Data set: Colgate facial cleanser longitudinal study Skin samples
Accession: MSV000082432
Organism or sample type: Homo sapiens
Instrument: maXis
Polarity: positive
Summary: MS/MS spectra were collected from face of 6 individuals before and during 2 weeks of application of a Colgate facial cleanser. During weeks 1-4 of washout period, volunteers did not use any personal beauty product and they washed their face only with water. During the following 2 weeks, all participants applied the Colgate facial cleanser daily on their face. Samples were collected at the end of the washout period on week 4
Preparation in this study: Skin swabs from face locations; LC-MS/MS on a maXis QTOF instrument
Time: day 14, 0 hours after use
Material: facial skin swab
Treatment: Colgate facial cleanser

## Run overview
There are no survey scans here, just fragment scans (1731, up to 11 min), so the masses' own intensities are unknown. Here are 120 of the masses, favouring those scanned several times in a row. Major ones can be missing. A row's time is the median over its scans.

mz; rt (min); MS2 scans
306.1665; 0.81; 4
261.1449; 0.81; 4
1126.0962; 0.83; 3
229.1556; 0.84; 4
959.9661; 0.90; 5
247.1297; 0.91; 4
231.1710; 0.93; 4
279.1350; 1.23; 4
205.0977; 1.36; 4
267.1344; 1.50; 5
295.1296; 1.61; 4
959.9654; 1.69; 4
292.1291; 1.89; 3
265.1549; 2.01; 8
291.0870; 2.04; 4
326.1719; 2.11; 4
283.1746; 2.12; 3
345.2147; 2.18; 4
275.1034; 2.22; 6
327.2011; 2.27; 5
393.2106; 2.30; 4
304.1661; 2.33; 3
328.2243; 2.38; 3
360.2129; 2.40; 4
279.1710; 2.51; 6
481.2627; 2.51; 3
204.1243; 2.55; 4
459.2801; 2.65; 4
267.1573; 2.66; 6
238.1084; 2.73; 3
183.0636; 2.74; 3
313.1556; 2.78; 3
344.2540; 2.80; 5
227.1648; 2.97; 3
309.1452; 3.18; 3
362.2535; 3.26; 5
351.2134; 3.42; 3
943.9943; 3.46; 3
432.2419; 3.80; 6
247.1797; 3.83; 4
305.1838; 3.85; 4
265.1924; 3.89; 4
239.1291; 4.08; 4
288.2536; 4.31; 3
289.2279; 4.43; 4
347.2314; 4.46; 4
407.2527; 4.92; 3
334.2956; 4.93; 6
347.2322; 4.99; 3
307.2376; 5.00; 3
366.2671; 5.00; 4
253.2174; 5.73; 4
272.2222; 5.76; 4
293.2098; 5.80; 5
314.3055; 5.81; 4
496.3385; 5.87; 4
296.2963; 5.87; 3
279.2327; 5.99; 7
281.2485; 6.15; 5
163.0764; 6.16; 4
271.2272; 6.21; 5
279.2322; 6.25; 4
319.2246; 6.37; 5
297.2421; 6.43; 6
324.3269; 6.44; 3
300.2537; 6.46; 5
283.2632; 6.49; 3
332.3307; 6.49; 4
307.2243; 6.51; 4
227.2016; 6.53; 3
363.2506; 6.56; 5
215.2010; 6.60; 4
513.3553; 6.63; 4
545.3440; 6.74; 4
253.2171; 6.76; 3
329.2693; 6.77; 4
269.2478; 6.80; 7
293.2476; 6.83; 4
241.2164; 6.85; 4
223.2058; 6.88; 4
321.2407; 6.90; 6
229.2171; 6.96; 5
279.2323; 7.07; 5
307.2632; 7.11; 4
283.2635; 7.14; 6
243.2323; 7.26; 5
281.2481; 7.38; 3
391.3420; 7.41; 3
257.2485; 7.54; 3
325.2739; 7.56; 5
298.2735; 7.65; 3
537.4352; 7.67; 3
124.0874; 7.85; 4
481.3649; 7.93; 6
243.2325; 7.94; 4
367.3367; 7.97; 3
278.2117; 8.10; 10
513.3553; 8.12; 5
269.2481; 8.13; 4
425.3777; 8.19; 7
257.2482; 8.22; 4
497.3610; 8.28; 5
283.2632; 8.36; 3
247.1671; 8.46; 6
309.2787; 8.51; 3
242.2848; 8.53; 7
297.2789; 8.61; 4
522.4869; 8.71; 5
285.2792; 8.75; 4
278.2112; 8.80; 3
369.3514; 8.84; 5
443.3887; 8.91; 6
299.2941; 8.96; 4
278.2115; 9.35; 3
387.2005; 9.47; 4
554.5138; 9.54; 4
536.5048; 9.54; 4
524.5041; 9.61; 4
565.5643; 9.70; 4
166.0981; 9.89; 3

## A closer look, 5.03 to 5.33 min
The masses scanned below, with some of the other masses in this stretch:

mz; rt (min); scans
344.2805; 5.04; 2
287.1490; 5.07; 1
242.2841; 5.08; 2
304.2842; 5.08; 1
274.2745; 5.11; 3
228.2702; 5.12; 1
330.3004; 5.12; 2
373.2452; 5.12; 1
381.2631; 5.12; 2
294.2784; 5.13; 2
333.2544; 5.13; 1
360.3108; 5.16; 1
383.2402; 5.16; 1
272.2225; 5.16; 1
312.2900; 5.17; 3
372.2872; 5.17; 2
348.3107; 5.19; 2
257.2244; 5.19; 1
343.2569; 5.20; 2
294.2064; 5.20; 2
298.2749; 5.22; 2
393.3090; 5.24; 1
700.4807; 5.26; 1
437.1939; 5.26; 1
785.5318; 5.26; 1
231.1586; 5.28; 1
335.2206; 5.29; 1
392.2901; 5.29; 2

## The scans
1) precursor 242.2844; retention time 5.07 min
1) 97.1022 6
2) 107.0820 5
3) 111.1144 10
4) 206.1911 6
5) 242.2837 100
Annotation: Ion formula probably C16H36N+.

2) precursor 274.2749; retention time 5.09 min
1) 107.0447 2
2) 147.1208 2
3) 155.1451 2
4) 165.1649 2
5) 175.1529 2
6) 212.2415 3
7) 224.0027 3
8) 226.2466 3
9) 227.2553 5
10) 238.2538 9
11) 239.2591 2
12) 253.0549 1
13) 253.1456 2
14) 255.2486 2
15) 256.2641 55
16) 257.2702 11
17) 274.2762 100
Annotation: Losses from the precursor: H2O to 256.2641, 2 H2O to 238.2538. Ranked ion formulas (unconfirmed): C16H36NO2+ 0.82. The first would be C16H35NO2 as [M+H]+. Assuming C16H36NO2+: assigned product ions: 256.2641 C16H34NO+, 238.2538 C16H32N+. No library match.

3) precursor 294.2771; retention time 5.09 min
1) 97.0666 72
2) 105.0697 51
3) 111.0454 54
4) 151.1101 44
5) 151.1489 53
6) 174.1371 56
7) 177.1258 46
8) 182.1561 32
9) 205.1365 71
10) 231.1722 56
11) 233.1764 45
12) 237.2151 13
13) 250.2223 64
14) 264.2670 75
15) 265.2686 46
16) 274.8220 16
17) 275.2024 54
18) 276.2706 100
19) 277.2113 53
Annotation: Losses from the precursor: CH2O to 264.2670. No formula scored well. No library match.

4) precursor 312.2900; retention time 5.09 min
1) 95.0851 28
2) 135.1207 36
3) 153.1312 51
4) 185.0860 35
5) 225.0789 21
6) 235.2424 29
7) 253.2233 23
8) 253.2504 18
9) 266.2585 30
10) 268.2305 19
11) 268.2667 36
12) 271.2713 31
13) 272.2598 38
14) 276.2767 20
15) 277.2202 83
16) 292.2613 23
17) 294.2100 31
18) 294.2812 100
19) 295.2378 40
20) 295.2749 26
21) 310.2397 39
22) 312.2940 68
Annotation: Likely formula C19H37NO2 ([M+H]+, ion C19H38NO2+).

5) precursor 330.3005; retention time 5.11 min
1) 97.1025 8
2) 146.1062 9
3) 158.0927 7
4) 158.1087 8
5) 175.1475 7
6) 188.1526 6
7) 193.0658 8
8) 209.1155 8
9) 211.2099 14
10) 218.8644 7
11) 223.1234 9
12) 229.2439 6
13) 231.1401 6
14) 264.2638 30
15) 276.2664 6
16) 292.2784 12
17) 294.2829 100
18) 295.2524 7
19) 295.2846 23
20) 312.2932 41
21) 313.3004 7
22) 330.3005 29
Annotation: Ion formula probably C19H40NO3+.

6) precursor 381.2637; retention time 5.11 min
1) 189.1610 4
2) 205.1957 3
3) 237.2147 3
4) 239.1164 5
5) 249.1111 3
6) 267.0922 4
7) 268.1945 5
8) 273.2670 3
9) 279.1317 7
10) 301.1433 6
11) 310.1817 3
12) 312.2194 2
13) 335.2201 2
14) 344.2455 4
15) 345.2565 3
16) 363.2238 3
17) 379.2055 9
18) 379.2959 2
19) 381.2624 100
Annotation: Ion formula probably C22H37O5+. This scan alone may not settle the call.

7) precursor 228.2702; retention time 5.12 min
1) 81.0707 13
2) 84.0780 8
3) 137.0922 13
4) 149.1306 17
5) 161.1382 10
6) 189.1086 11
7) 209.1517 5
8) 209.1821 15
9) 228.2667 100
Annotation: Ion formula probably C15H34N+. This scan alone may not settle the call.

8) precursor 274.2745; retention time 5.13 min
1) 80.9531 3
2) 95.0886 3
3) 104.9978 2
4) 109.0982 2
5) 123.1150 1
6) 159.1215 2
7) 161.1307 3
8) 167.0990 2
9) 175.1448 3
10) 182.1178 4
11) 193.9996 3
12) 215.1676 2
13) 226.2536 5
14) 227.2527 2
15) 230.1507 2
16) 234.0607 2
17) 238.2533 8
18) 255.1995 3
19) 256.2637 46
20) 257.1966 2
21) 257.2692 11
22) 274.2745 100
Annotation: Likely formula C16H35NO2 ([M+H]+, ion C16H36NO2+).
Assigned peaks: m/z 274.2745 C16H36NO2+ (precursor); m/z 256.2637 C16H34NO+; m/z 238.2533 C16H32N+; m/z 226.2536 C15H32N+

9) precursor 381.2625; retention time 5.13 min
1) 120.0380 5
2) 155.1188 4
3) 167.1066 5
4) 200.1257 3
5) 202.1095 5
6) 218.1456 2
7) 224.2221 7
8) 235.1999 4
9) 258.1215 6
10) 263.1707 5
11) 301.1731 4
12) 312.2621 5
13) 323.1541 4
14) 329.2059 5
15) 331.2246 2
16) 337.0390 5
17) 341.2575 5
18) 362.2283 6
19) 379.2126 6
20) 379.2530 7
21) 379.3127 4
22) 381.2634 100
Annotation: Ion formula probably C22H37O5+. This scan alone may not settle the call.

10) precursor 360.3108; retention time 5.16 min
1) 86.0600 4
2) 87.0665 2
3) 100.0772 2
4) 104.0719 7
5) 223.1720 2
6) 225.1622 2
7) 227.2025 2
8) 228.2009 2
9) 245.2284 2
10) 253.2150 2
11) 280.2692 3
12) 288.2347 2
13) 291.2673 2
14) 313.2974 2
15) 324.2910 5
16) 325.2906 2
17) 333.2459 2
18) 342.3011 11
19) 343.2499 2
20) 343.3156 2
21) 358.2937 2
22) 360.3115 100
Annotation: Ion formula probably C20H42NO4+.

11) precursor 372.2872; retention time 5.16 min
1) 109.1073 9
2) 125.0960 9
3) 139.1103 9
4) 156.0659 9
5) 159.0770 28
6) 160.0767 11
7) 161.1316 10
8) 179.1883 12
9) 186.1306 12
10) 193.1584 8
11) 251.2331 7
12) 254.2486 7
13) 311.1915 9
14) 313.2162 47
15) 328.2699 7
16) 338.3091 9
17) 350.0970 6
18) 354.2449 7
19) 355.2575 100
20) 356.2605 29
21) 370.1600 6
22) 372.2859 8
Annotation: Likely formula C19H37N3O4 ([M+H]+, ion C19H38N3O4+). This scan alone may not settle the call.
Assigned peaks: m/z 372.2859 C19H38N3O4+ (precursor); m/z 355.2575 C19H35N2O4+; m/z 254.2486 C16H32NO+; m/z 193.1584 C13H21O+; m/z 161.1316 C12H17+; m/z 160.0767 C10H10NO+; m/z 159.0770 C6H11N2O3+; m/z 156.0659 C7H10NO3+; m/z 125.0960 C8H13O+

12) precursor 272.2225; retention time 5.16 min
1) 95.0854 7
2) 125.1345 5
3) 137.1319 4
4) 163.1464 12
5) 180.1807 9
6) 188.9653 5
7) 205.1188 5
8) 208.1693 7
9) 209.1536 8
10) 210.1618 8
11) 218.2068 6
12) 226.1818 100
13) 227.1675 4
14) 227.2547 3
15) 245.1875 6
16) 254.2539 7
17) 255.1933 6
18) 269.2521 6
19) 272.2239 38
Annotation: Ion formula probably C15H30NO3+.

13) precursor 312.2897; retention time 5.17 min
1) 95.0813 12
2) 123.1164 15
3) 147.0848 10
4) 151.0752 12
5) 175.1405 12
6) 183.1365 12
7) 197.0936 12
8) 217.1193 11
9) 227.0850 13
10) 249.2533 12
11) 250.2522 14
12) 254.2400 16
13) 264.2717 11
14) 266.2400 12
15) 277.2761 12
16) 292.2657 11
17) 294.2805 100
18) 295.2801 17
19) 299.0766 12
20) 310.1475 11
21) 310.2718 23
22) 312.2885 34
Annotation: The ion is C19H38NO2+.

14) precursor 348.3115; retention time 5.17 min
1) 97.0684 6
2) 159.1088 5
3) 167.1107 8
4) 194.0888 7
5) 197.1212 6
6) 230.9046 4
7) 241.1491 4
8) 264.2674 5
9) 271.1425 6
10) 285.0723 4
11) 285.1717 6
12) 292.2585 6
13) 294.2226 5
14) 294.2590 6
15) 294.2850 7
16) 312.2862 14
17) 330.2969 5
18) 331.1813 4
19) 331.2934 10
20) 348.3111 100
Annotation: Ion formula probably C19H42NO4+. This ion alone may not settle the call.

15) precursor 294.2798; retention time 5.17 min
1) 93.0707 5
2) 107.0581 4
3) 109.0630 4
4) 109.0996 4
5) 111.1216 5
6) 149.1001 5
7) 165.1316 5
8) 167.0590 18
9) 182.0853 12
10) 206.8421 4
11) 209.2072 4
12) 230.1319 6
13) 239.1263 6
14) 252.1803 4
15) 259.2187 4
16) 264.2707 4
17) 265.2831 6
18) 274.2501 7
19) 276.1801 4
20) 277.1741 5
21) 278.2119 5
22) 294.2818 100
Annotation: Losses from the precursor: CH2O to 264.2707. Small ions: 93.0707 C7H9+. No formula scored well. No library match.

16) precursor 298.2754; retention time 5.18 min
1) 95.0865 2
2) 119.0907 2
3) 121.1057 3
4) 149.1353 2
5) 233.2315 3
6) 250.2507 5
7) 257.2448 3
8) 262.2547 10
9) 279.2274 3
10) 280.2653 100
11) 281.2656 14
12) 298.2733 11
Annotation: A weak lead: SPB 18:2;O2, C18H35NO2, [M+H]+.
Assigned peaks: m/z 298.2733 C18H36NO2+ (precursor); m/z 280.2653 C18H34NO+; m/z 262.2547 C18H32N+; m/z 250.2507 C17H32N+

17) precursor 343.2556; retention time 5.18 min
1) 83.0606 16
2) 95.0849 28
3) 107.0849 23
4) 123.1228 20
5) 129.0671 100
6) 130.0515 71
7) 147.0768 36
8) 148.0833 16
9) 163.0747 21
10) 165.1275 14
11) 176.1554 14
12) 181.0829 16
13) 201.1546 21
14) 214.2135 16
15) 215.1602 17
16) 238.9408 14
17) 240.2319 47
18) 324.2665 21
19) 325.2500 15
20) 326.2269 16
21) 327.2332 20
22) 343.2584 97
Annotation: Likely formula C18H34N2O4 ([M+H]+, ion C18H35N2O4+). Class: Carboxylic acids and derivatives. This scan alone may not settle the call.
Assigned peaks: m/z 343.2584 C18H35N2O4+ (precursor); m/z 325.2500 C18H33N2O3+; m/z 240.2319 C15H30NO+; m/z 165.1275 C11H17O+; m/z 163.0747 C10H11O2+; m/z 147.0768 C5H11N2O3+; m/z 107.0849 C8H11+; m/z 95.0849 C7H11+; m/z 83.0606 C4H7N2+

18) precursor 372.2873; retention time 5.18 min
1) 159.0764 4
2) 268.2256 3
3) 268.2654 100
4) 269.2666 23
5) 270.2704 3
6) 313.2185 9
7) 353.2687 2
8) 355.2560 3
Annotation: Ion formula probably C19H38N3O4+. This scan alone may not settle the call.

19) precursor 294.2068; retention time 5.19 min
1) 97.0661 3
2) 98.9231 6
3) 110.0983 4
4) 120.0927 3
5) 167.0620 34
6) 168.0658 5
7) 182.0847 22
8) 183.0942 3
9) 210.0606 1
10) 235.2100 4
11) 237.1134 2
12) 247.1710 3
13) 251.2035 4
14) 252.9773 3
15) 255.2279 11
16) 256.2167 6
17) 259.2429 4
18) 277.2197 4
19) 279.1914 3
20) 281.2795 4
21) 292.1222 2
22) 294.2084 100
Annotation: Ion formula probably C17H28NO3+. This scan alone may not settle the call.

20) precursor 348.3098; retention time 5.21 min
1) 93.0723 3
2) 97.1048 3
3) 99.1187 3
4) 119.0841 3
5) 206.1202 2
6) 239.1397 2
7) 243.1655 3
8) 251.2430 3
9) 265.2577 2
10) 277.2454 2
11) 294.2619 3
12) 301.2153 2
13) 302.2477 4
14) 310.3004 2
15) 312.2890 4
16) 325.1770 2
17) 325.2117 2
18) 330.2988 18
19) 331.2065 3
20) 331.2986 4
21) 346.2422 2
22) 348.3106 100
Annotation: Ion formula probably C19H42NO4+.

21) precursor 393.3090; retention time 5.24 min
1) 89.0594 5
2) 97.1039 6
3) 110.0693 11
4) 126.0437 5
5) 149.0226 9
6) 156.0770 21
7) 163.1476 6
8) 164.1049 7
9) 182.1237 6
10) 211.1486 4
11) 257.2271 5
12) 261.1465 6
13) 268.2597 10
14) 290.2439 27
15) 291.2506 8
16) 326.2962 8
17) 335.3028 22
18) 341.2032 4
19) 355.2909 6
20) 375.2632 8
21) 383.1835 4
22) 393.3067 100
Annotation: Tentatively Myristamidopropyl betaine, CCCCCCCCCCCCCC(=O)NCCC[N+](C)(C)CC(=O)[O-] or a related isomer (C21H42N2O3, [M+Na]+).
Candidates for C21H42N2O3 [M+Na]+, with the chance of each: Myristamidopropyl betaine, CCCCCCCCCCCCCC(=O)NCCC[N+](C)(C)CC(=O)[O-]: 0.43; other: 0.57
Assigned peaks: m/z 393.3067 C21H42N2NaO3+ (precursor); m/z 355.2909 C18H40N2NaO3+; m/z 290.2439 C17H33NNaO+; m/z 257.2271 C19H29+; m/z 211.1486 C16H19+; m/z 164.1049 C8H15NNaO+; m/z 163.1476 C12H19+

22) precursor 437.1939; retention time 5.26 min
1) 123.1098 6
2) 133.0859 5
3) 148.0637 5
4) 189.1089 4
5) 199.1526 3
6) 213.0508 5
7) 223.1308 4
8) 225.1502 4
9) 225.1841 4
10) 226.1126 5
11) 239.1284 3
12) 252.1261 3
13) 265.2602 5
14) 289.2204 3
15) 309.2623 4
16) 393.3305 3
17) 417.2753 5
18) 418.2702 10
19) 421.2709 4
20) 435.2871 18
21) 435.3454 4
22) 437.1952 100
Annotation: Ion formula probably C24H30NaO6+. This scan alone may not settle the call.

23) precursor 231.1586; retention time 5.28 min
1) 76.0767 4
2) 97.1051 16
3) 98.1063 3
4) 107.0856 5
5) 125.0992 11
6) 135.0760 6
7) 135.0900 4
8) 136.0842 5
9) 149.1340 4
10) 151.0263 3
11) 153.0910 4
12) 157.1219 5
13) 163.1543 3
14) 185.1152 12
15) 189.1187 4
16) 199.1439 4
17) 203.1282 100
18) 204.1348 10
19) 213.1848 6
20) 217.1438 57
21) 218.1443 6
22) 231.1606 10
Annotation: Ion formula probably C12H23O4+. This scan alone may not settle the call.
Candidates for C12H22O4 [M+H]+, with the chance of each: 9-O-ethyl 1-O-methyl nonanedioate, CCOC(=O)CCCCCCCC(=O)OC: 0.13; ethyl 5-acetyloxyoctanoate, CCCC(CCCC(=O)OCC)OC(C)=O: 0.04; other: 0.83
Assigned peaks: m/z 231.1606 C12H23O4+ (precursor); m/z 217.1438 C11H21O4+; m/z 203.1282 C10H19O4+; m/z 157.1219 C9H17O2+; m/z 153.0910 C9H13O2+; m/z 107.0856 C8H11+

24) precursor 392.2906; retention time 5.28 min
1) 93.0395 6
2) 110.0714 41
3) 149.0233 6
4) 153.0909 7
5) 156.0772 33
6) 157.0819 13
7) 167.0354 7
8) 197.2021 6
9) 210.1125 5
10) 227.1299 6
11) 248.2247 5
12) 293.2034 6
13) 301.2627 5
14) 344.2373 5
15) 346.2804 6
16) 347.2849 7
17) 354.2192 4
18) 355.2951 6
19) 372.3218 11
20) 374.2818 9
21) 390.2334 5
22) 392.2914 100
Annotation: Tentatively His-C16:1, CCCCCCC=CCCCCCCCC(=O)NC(Cc1ncc[nH]1)C(=O)O or a related isomer (C22H37N3O3, [M+H]+).
Assigned peaks: m/z 392.2914 C22H38N3O3+ (precursor); m/z 374.2818 C22H36N3O2+; m/z 301.2627 C20H33N2+; m/z 210.1125 C11H16NO3+; m/z 197.2021 C12H25N2+; m/z 156.0772 C6H10N3O2+; m/z 153.0909 C9H13O2+; m/z 149.0233 C8H5O3+; m/z 110.0714 C5H8N3+

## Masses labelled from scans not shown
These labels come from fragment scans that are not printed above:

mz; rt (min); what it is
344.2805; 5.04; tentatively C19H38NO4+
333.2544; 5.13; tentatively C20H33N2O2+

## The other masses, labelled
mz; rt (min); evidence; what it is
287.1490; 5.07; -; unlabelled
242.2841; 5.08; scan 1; tentatively C16H36N+
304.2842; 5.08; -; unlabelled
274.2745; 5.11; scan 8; probably C16H35NO2 [M+H]+
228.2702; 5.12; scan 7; tentatively C15H34N+
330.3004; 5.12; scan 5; tentatively C19H40NO3+
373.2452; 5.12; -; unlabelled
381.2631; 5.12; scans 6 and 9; tentatively C22H37O5+
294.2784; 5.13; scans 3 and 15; unlabelled
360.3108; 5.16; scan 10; tentatively C20H42NO4+
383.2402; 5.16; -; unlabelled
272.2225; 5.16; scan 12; tentatively C15H30NO3+
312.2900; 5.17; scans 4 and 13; probably C19H37NO2 [M+H]+
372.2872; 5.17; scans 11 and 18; probably C19H37N3O4 [M+H]+
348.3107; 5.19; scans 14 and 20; tentatively C19H42NO4+
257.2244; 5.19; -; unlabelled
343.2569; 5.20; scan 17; probably C18H34N2O4 [M+H]+
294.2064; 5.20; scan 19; tentatively C17H28NO3+
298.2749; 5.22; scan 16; tentatively SPB 18:2;O2, C18H35NO2 [M+H]+
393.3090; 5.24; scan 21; tentatively Myristamidopropyl betaine or an isomer, C21H42N2O3 [M+Na]+, usually a lab contaminant
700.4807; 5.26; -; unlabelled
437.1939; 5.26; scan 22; tentatively C24H30NaO6+
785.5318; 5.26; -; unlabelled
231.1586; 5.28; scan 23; tentatively C12H23O4+
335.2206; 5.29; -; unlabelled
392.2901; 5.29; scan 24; tentatively His-C16:1 or an isomer, C22H37N3O3 [M+H]+